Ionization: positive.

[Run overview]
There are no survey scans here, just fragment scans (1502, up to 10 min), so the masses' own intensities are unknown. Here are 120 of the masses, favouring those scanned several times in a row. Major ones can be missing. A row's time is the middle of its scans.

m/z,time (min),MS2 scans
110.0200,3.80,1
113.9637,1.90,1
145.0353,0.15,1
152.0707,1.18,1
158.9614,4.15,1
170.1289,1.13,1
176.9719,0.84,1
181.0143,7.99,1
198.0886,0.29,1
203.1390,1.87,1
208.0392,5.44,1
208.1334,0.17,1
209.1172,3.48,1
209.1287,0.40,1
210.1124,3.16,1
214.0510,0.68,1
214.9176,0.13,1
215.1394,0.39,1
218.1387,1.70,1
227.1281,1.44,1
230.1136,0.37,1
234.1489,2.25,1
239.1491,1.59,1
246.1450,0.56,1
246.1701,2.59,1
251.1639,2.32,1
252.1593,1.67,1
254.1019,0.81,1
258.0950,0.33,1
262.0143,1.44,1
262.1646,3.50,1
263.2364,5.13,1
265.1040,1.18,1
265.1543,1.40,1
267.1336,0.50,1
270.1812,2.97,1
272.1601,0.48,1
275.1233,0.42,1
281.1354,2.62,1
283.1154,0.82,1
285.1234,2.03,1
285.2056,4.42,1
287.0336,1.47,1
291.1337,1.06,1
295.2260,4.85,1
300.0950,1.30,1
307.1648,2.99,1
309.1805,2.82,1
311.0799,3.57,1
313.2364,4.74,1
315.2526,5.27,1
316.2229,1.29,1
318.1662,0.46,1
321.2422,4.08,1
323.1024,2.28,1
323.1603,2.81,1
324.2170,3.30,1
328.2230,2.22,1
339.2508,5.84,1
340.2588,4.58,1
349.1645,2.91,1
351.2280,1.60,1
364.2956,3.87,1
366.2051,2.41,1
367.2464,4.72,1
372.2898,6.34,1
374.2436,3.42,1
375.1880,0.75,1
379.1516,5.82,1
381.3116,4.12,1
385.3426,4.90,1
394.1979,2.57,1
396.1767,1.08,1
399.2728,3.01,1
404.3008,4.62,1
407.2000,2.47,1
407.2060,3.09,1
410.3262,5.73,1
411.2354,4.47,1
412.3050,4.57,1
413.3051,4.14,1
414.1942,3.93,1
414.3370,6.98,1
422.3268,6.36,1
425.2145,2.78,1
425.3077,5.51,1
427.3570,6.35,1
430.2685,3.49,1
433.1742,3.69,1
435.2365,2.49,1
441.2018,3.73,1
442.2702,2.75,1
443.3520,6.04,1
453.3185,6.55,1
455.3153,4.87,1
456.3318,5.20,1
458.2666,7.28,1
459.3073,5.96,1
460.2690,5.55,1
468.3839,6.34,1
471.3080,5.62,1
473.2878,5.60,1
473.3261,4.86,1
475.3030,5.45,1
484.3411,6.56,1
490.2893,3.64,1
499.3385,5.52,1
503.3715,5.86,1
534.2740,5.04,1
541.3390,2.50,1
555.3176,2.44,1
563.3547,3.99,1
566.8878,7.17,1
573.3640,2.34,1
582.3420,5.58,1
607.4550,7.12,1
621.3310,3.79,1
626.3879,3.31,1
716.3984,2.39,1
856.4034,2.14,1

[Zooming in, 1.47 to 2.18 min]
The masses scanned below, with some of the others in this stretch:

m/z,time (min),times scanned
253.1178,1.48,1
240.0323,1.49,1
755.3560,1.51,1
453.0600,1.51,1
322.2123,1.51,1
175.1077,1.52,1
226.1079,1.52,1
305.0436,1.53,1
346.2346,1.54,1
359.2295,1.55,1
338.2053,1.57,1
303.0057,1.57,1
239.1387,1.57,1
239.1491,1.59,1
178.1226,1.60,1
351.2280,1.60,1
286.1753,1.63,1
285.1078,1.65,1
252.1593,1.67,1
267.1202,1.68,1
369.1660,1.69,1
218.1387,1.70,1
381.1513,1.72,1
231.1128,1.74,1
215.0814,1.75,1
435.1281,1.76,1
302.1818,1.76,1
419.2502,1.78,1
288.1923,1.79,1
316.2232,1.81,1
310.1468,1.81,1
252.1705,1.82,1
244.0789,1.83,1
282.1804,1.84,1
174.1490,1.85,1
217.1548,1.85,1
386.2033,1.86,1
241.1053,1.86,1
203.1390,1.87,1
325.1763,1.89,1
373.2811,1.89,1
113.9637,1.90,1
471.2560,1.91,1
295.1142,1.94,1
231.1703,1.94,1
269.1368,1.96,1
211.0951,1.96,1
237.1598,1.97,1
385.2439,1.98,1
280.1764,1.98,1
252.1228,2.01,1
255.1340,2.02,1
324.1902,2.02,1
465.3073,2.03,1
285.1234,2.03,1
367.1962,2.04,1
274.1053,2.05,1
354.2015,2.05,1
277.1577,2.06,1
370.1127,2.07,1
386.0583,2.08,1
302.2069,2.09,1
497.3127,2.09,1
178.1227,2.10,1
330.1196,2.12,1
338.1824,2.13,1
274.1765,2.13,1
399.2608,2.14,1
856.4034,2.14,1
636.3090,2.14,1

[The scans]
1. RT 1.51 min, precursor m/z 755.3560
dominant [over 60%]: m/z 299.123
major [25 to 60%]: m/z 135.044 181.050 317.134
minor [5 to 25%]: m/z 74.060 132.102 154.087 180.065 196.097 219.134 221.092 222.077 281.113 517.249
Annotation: By mass alone: 154.087 C8H12NO2+, 132.102 C6H14NO2+, 74.060 C3H8NO+.

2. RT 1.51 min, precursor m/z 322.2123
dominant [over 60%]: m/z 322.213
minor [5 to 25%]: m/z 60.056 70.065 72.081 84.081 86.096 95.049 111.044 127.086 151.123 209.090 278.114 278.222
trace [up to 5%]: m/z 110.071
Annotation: The ion is C17H28N3O3+. A better scan would help confirm this. (p = 0.94).
Fragment ions:
- 322.213 C17H28N3O3+ precursor
- 278.222 C16H28N3O+
- 151.123 C9H15N2+
- 127.086 C6H11N2O+
- 111.044 C6H7O2+
- 110.071 C5H8N3+
- 95.049 C6H7O+
- 86.096 C5H12N+
- 84.081 C5H10N+
- 72.081 C4H10N+
- 70.065 C4H8N+

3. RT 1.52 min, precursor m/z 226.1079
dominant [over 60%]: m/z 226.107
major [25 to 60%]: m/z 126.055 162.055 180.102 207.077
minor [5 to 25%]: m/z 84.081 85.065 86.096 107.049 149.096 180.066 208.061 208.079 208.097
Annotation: Ion formula probably C11H16NO4+. (p = 0.74).
Fragment ions:
- 226.107 C11H16NO4+ precursor
- 208.097 C11H14NO3+
- 180.102 C10H14NO2+
- 180.066 C9H10NO3+
- 162.055 C9H8NO2+
- 149.096 C10H13O+
- 126.055 C6H8NO2+
- 107.049 C7H7O+
- 86.096 C5H12N+
- 85.065 C5H9O+
- 84.081 C5H10N+

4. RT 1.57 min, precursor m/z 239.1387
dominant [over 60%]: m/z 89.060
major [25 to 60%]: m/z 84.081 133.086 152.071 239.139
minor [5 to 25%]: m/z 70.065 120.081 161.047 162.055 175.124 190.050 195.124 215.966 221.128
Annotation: C12H19N2O3+; most likely C12H18N2O3 as [M+H]+. No structure assigned. (p = 0.80).
Fragment ions:
- 239.139 C12H19N2O3+ precursor
- 221.128 C12H17N2O2+
- 162.055 C9H8NO2+
- 161.047 C9H7NO2+•
- 152.071 C8H10NO2+
- 120.081 C8H10N+
- 84.081 C5H10N+
- 70.065 C4H8N+
Possible structures for C12H18N2O3 [M+H]+ (probability):
- Secobarbital, C=CCC1(C(C)CCC)C(O)=NC(=O)N=C1O (23%)
- something else (77%)

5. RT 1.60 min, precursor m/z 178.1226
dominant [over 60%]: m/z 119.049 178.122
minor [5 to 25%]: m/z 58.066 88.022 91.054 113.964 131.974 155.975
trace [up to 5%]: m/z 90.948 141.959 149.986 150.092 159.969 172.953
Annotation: The ion is C11H16NO+. (p = 0.99).
Fragment ions:
- 178.122 C11H16NO+ precursor
- 150.092 C9H12NO+
- 119.049 C8H7O+
- 91.054 C7H7+
- 58.066 C3H8N+

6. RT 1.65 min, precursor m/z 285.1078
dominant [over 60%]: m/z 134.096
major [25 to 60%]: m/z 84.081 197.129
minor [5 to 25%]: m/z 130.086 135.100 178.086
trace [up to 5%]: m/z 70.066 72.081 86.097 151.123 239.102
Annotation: C12H17N2O6+ fits the precursor's mass; [M+H]+ of C12H16N2O6. Structure not assigned.
Fragment ions:
- 197.129 C10H17N2O2+
- 178.086 C10H12NO2+
- 134.096 C9H12N+
- 130.086 C6H12NO2+
- 84.081 C5H10N+
- 72.081 C4H10N+

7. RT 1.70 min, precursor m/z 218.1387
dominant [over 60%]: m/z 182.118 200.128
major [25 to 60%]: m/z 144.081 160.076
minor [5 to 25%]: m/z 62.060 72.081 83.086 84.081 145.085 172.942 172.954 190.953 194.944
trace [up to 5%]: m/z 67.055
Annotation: The ion is C10H20NO4+. (p = 1.00).
Fragment ions:
- 200.128 C10H18NO3+
- 182.118 C10H16NO2+
- 84.081 C5H10N+
- 83.086 C6H11+
- 72.081 C4H10N+
- 62.060 C2H8NO+

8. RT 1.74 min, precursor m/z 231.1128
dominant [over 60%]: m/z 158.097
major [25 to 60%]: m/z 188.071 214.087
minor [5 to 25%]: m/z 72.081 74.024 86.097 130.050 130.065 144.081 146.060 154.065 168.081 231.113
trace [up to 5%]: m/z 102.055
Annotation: Putatively Tetrahydroharman-3-carboxylic acid (C13H14N2O2, [M+H]+): CC1NC(C(=O)O)Cc2c1[nH]c1ccccc21.
Fragment ions:
- 231.113 C13H15N2O2+ precursor
- 214.087 C13H12NO2+
- 188.071 C11H10NO2+
- 168.081 C12H10N+
- 158.097 C11H12N+
- 154.065 C11H8N+
- 146.060 C9H8NO+
- 144.081 C10H10N+
- 130.065 C9H8N+ indolylmethyl (quinolinium)
- 102.055 C4H8NO2+
- 74.024 C2H4NO2+

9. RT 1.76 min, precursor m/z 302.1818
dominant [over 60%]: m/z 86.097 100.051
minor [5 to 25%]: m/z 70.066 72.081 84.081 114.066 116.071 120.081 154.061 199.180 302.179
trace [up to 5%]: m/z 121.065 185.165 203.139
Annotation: Ion formula probably C12H24N5O4+. (p = 0.50).
Fragment ions:
- 302.179 C12H24N5O4+ precursor
- 203.139 C9H19N2O3+
- 199.180 C11H23N2O+
- 185.165 C10H21N2O+
- 154.061 C6H8N3O2+
- 121.065 C8H9O+
- 120.081 C8H10N+
- 116.071 C5H10NO2+
- 114.066 C4H8N3O+
- 100.051 C3H6N3O+
- 86.097 C5H12N+
- 84.081 C5H10N+
- 72.081 C4H10N+
- 70.066 C4H8N+

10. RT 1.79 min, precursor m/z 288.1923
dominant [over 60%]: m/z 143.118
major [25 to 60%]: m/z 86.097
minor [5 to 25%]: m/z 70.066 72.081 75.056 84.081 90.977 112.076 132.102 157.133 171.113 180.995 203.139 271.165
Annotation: C13H26N3O4+; most likely C13H25N3O4 as [M+H]+. No structure assigned. (p = 0.95).
Fragment ions:
- 271.165 C13H23N2O4+
- 203.139 C9H19N2O3+
- 171.113 C8H15N2O2+
- 157.133 C8H17N2O+
- 143.118 C7H15N2O+
- 132.102 C6H14NO2+
- 112.076 C6H10NO+
- 86.097 C5H12N+
- 84.081 C5H10N+
- 75.056 C2H7N2O+
- 72.081 C4H10N+
- 70.066 C4H8N+
Possible structures for C13H25N3O4 [M+H]+ (probability):
- Gly-Ile-Val, CCC(C)C(NC(=O)CN)C(=O)NC(C(=O)O)C(C)C (23%)
- Gly-Leu-Val, CC(C)CC(NC(=O)CN)C(=O)NC(C(=O)O)C(C)C (7%)
- something else (70%)

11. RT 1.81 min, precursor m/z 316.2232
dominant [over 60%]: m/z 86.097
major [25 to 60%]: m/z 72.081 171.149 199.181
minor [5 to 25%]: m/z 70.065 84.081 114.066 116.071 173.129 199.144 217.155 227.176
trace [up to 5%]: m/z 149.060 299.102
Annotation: C15H30N3O4+; most likely C15H29N3O4 as [M+H]+. No structure assigned. (p = 0.97).
Fragment ions:
- 227.176 C12H23N2O2+
- 217.155 C10H21N2O3+
- 199.181 C11H23N2O+
- 199.144 C10H19N2O2+
- 173.129 C8H17N2O2+
- 171.149 C9H19N2O+
- 116.071 C5H10NO2+
- 114.066 C4H8N3O+
- 86.097 C5H12N+
- 84.081 C5H10N+
- 72.081 C4H10N+
- 70.065 C4H8N+

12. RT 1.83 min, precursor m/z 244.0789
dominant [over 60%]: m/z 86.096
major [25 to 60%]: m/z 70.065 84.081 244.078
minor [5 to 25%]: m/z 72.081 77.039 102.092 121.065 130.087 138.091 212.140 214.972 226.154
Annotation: Ion formula probably C8H15NNaO6+. The call may need more than this one scan. (p = 0.79).
Fragment ions:
- 244.078 C8H15NNaO6+ precursor
- 130.087 C6H12NO2+
- 121.065 C8H9O+
- 102.092 C5H12NO+
- 86.096 C5H12N+
- 84.081 C5H10N+
- 77.039 C6H5+
- 72.081 C4H10N+
- 70.065 C4H8N+
Possible structures for C8H15NO6 [M+Na]+ (probability):
- CN(C=O)C1C(O)OC(CO)C(O)C1O (17%)
- N-acetylglucosamine, CC(=O)NC1C(O)OC(CO)C(O)C1O (6%)
- N-Acetyl-D-Mannosamine, CC(=O)NC(C=O)C(O)C(O)C(O)CO (3%)
- something else (74%)

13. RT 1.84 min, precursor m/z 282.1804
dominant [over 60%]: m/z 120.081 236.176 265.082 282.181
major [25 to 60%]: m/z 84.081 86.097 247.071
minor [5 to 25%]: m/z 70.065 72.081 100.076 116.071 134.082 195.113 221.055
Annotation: Losses from the precursor: CH2O2 to 236.176. By mass alone: 134.082 C5H12NO3+, 120.081 C8H10N+, 116.071 C5H10NO2+, 86.097 C5H12N+, 84.081 C5H10N+, 72.081 C4H10N+, 70.065 C4H8N+. Possible markers: 120.081 (phenylalanine immonium), 86.097 (leucine or isoleucine immonium), 84.081 (lysine or pipecolate immonium).

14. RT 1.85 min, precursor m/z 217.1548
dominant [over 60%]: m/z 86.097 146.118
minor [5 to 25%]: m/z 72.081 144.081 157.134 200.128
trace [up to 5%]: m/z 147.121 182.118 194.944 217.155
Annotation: C10H21N2O3+; most likely C10H20N2O3 as [M+H]+. No structure assigned. (p = 0.97).
Fragment ions:
- 217.155 C10H21N2O3+ precursor
- 200.128 C10H18NO3+
- 157.134 C8H17N2O+
- 146.118 C7H16NO2+
- 86.097 C5H12N+
- 72.081 C4H10N+

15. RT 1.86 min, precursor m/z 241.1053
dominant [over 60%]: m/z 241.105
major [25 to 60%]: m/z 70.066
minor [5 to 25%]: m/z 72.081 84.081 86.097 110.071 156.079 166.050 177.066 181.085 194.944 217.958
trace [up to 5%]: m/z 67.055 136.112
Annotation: Losses from the precursor: C2H4O2 to 181.085. By mass alone: 136.112 C9H14N+, 110.071 C5H8N3+, 86.097 C5H12N+, 84.081 C5H10N+, 72.081 C4H10N+, 70.066 C4H8N+, 67.055 C5H7+. Possible markers: 110.071 (histidine immonium), 86.097 (leucine or isoleucine immonium), 84.081 (lysine or pipecolate immonium).

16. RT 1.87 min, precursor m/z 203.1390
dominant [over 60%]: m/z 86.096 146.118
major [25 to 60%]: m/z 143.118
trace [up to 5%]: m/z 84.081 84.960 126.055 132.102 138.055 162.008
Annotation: The ion is C9H19N2O3+. (p = 1.00). Likely class: Carboxylic acids and derivatives.
Fragment ions:
- 146.118 C7H16NO2+
- 143.118 C7H15N2O+
- 86.096 C5H12N+

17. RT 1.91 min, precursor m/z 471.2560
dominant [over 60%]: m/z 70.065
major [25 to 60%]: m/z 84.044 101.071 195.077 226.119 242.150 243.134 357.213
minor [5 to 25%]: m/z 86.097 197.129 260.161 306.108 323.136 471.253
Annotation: C20H35N6O7+; most likely C20H34N6O7 as [M+H]+. No structure assigned. (p = 1.00).
Fragment ions:
- 471.253 C20H35N6O7+ precursor
- 357.213 C16H29N4O5+
- 323.136 C14H19N4O5+
- 260.161 C11H22N3O4+
- 243.134 C11H19N2O4+
- 242.150 C11H20N3O3+
- 226.119 C10H16N3O3+
- 197.129 C10H17N2O2+
- 195.077 C9H11N2O3+
- 101.071 C4H9N2O+
- 86.097 C5H12N+
- 84.044 C4H6NO+
- 70.065 C4H8N+
Possible structures for C20H34N6O7 [M+H]+ (probability):
- CC(C)CC(NC(=O)C(CCC(N)=O)NC(=O)C1CCCN1C(=O)C(N)CC(N)=O)C(=O)O (in silico) (9%)
- CCC(C)C(NC(=O)C(CCC(N)=O)NC(=O)C1CCCN1C(=O)C(N)CC(N)=O)C(=O)O (in silico) (4%)
- something else (87%)

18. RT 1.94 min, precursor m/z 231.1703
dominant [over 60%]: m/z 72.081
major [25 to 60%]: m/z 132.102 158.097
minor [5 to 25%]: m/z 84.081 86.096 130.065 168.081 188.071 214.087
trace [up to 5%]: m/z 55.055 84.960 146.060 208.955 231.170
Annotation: C11H23N2O3+; most likely C11H22N2O3 as [M+H]+. No structure assigned. (p = 0.99).
Fragment ions:
- 231.170 C11H23N2O3+ precursor
- 132.102 C6H14NO2+
- 86.096 C5H12N+
- 84.081 C5H10N+
- 72.081 C4H10N+
Possible structures for C11H22N2O3 [M+H]+ (probability):
- Valylleucine, CC(C)CC(NC(=O)C(N)C(C)C)C(=O)O (18%)
- ValylIsoleucine, CCC(C)C(NC(=O)C(N)C(C)C)C(=O)O (6%)
- something else (76%)

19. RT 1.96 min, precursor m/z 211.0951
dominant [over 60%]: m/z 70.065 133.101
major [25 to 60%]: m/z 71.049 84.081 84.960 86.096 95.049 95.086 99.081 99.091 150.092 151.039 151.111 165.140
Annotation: By mass alone: 150.092 C9H12NO+, 133.101 C10H13+, 99.091 C5H11N2+, 99.081 C6H11O+, 95.086 C7H11+, 71.049 C4H7O+, 70.065 C4H8N+. Possible markers: 70.065 (proline immonium).

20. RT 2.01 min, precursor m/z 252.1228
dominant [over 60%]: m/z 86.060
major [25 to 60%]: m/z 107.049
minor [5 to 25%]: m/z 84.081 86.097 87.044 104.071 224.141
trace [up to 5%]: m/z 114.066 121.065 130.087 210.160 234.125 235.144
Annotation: C13H18NO4+; most likely C13H17NO4 as [M+H]+. No structure assigned. (p = 0.95).
Fragment ions:
- 107.049 C7H7O+
- 104.071 C4H10NO2+
- 87.044 C4H7O2+
- 86.097 C5H12N+
- 86.060 C4H8NO+
- 84.081 C5H10N+
Possible structures for C13H17NO4 [M+H]+ (probability):
- O=C(O)CCCNC(=O)CCc1ccc(O)cc1 (in silico) (21%)
- something else (79%)

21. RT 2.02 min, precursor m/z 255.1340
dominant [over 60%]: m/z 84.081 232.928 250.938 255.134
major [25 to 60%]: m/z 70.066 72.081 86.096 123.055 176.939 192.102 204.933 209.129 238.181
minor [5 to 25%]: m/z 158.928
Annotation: Ion formula probably C12H19N2O4+. (p = 0.80).
Fragment ions:
- 255.134 C12H19N2O4+ precursor
- 209.129 C11H17N2O2+
- 192.102 C11H14NO2+
- 123.055 C6H7N2O+
- 86.096 C5H12N+
- 84.081 C5H10N+
- 72.081 C4H10N+
- 70.066 C4H8N+

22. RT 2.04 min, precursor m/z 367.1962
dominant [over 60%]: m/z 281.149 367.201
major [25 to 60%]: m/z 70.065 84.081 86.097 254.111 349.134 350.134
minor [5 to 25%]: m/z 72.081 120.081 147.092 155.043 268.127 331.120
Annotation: By mass alone: 147.092 C9H11N2+, 120.081 C8H10N+, 86.097 C5H12N+, 84.081 C5H10N+, 72.081 C4H10N+, 70.065 C4H8N+. Possible markers: 120.081 (phenylalanine immonium), 86.097 (leucine or isoleucine immonium), 84.081 (lysine or pipecolate immonium).

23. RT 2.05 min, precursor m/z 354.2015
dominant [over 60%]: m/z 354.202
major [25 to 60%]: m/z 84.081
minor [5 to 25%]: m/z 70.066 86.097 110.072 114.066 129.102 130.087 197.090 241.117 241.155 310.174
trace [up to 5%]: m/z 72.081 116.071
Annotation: C15H29N3NaO5+; most likely C15H29N3O5 as [M+Na]+. No structure assigned. (p = 0.91).
Fragment ions:
- 354.202 C15H29N3NaO5+ precursor
- 310.174 C13H25N3NaO4+
- 241.155 C12H21N2O3+
- 241.117 C9H18N2NaO4+
- 197.090 C7H14N2NaO3+
- 130.087 C6H12NO2+
- 129.102 C6H13N2O+
- 116.071 C5H10NO2+
- 114.066 C4H8N3O+
- 110.072 C5H8N3+
- 86.097 C5H12N+
- 84.081 C5H10N+
- 72.081 C4H10N+
- 70.066 C4H8N+

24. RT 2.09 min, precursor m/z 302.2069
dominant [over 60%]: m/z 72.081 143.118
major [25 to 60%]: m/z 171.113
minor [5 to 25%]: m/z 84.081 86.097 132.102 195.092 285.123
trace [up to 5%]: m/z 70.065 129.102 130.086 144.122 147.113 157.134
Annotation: C14H28N3O4+; most likely C14H27N3O4 as [M+H]+. No structure assigned. (p = 0.99).
Fragment ions:
- 171.113 C8H15N2O2+
- 143.118 C7H15N2O+
- 132.102 C6H14NO2+
- 86.097 C5H12N+
- 84.081 C5H10N+
- 72.081 C4H10N+
Possible structures for C14H27N3O4 [M+H]+ (probability):
- Ala-Val-Ile, CCC(C)C(NC(=O)C(NC(=O)C(C)N)C(C)C)C(=O)O (18%)
- Ala-Val-Leu, CC(C)CC(NC(=O)C(NC(=O)C(C)N)C(C)C)C(=O)O (12%)
- something else (70%)

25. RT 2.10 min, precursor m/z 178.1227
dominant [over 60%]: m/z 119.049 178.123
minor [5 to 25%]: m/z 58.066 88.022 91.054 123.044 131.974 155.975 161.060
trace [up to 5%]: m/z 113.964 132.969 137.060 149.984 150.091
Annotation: C11H16NO+; most likely C11H15NO as [M+H]+. No structure assigned. (p = 0.91).
Fragment ions:
- 178.123 C11H16NO+ precursor
- 150.091 C9H12NO+
- 119.049 C8H7O+
- 91.054 C7H7+
- 58.066 C3H8N+

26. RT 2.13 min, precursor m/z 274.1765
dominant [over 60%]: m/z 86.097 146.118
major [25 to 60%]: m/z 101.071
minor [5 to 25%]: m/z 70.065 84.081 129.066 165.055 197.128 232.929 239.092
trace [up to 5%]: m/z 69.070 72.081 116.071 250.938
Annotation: C12H24N3O4+; most likely C12H23N3O4 as [M+H]+. No structure assigned. (p = 0.97).
Fragment ions:
- 197.128 C10H17N2O2+
- 146.118 C7H16NO2+
- 129.066 C5H9N2O2+
- 116.071 C5H10NO2+
- 101.071 C4H9N2O+
- 86.097 C5H12N+
- 84.081 C5H10N+
- 70.065 C4H8N+

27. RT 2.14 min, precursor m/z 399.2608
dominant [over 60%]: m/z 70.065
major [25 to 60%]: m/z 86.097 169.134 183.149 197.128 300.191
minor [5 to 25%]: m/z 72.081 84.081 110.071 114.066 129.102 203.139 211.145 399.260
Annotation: C19H35N4O5+; most likely C19H34N4O5 as [M+H]+. No structure assigned. (p = 0.99). Likely class: Polypeptides.
Fragment ions:
- 399.260 C19H35N4O5+ precursor
- 300.191 C14H26N3O4+
- 211.145 C11H19N2O2+
- 203.139 C9H19N2O3+
- 197.128 C10H17N2O2+
- 183.149 C10H19N2O+
- 169.134 C9H17N2O+
- 129.102 C6H13N2O+
- 114.066 C4H8N3O+
- 110.071 C5H8N3+
- 86.097 C5H12N+
- 84.081 C5H10N+
- 72.081 C4H10N+
- 70.065 C4H8N+

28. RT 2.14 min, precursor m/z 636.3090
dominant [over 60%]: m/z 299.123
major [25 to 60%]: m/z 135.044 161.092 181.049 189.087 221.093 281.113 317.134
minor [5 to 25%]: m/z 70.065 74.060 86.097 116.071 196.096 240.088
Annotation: By mass alone: 161.092 C6H13N2O3+, 116.071 C5H10NO2+, 86.097 C5H12N+, 74.060 C3H8NO+, 70.065 C4H8N+. Possible markers: 70.065 (proline immonium).

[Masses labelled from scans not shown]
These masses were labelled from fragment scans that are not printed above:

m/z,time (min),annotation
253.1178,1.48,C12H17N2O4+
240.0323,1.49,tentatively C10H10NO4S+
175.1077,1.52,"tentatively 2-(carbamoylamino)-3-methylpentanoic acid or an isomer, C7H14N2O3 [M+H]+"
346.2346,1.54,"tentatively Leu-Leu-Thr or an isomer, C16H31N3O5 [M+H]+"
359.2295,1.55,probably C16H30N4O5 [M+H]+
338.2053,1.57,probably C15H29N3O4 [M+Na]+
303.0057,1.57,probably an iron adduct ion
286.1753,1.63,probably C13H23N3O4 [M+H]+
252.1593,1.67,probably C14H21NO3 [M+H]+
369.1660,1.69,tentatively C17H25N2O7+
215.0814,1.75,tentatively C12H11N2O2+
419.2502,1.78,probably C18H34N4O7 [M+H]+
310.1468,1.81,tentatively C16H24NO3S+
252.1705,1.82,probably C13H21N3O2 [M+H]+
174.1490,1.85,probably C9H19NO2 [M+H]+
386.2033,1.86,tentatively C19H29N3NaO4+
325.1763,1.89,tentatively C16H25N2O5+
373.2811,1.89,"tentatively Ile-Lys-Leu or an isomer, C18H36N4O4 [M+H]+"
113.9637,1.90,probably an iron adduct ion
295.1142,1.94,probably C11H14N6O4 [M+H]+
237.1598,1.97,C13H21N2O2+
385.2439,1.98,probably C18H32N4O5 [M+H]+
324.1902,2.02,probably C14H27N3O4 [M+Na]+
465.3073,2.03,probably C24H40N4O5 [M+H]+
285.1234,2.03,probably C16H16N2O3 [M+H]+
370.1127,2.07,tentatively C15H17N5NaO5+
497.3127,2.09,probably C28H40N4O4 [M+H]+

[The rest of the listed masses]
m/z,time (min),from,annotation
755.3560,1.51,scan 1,no label
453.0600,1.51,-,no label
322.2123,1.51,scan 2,probably C17H28N3O3+
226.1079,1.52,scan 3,tentatively C11H16NO4+
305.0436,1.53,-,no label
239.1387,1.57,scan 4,probably C12H18N2O3 [M+H]+
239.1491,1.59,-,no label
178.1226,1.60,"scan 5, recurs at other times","C11H16NO+ (perhaps background, or a peak's tail)"
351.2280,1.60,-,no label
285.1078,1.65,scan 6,probably C12H16N2O6 [M+H]+
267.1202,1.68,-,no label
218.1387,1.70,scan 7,C10H20NO4+
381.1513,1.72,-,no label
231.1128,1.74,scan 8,"putatively Tetrahydroharman-3-carboxylic acid, C13H14N2O2 [M+H]+"
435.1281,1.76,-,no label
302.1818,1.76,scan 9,tentatively C12H24N5O4+
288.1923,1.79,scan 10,probably C13H25N3O4 [M+H]+
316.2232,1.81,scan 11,probably C15H29N3O4 [M+H]+
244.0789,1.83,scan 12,tentatively C8H15NNaO6+
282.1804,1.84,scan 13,no label
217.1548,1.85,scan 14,probably C10H20N2O3 [M+H]+
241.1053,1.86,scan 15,no label
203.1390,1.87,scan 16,C9H19N2O3+
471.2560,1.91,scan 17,probably C20H34N6O7 [M+H]+
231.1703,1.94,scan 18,probably C11H22N2O3 [M+H]+
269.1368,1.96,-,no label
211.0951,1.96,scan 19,no label
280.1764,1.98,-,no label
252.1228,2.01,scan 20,probably C13H17NO4 [M+H]+
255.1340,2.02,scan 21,tentatively C12H19N2O4+
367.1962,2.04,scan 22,no label
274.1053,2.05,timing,probably [M+Na]+ of the molecule that gives 252.1228 (C13H17NO4)
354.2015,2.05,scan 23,probably C15H29N3O5 [M+Na]+
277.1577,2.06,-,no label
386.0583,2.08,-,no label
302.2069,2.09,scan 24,probably C14H27N3O4 [M+H]+
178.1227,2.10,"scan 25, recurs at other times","probably C11H15NO [M+H]+ (perhaps background, or a peak's tail)"
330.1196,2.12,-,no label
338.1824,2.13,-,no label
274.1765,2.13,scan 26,probably C12H23N3O4 [M+H]+
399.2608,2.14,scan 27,probably C19H34N4O5 [M+H]+
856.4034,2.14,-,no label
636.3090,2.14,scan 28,no label

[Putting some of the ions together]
- At 2.01 min, 2 masses probably come from one molecule, C13H17NO4: 252.1228 [M+H]+ and 274.1053 [M+Na]+.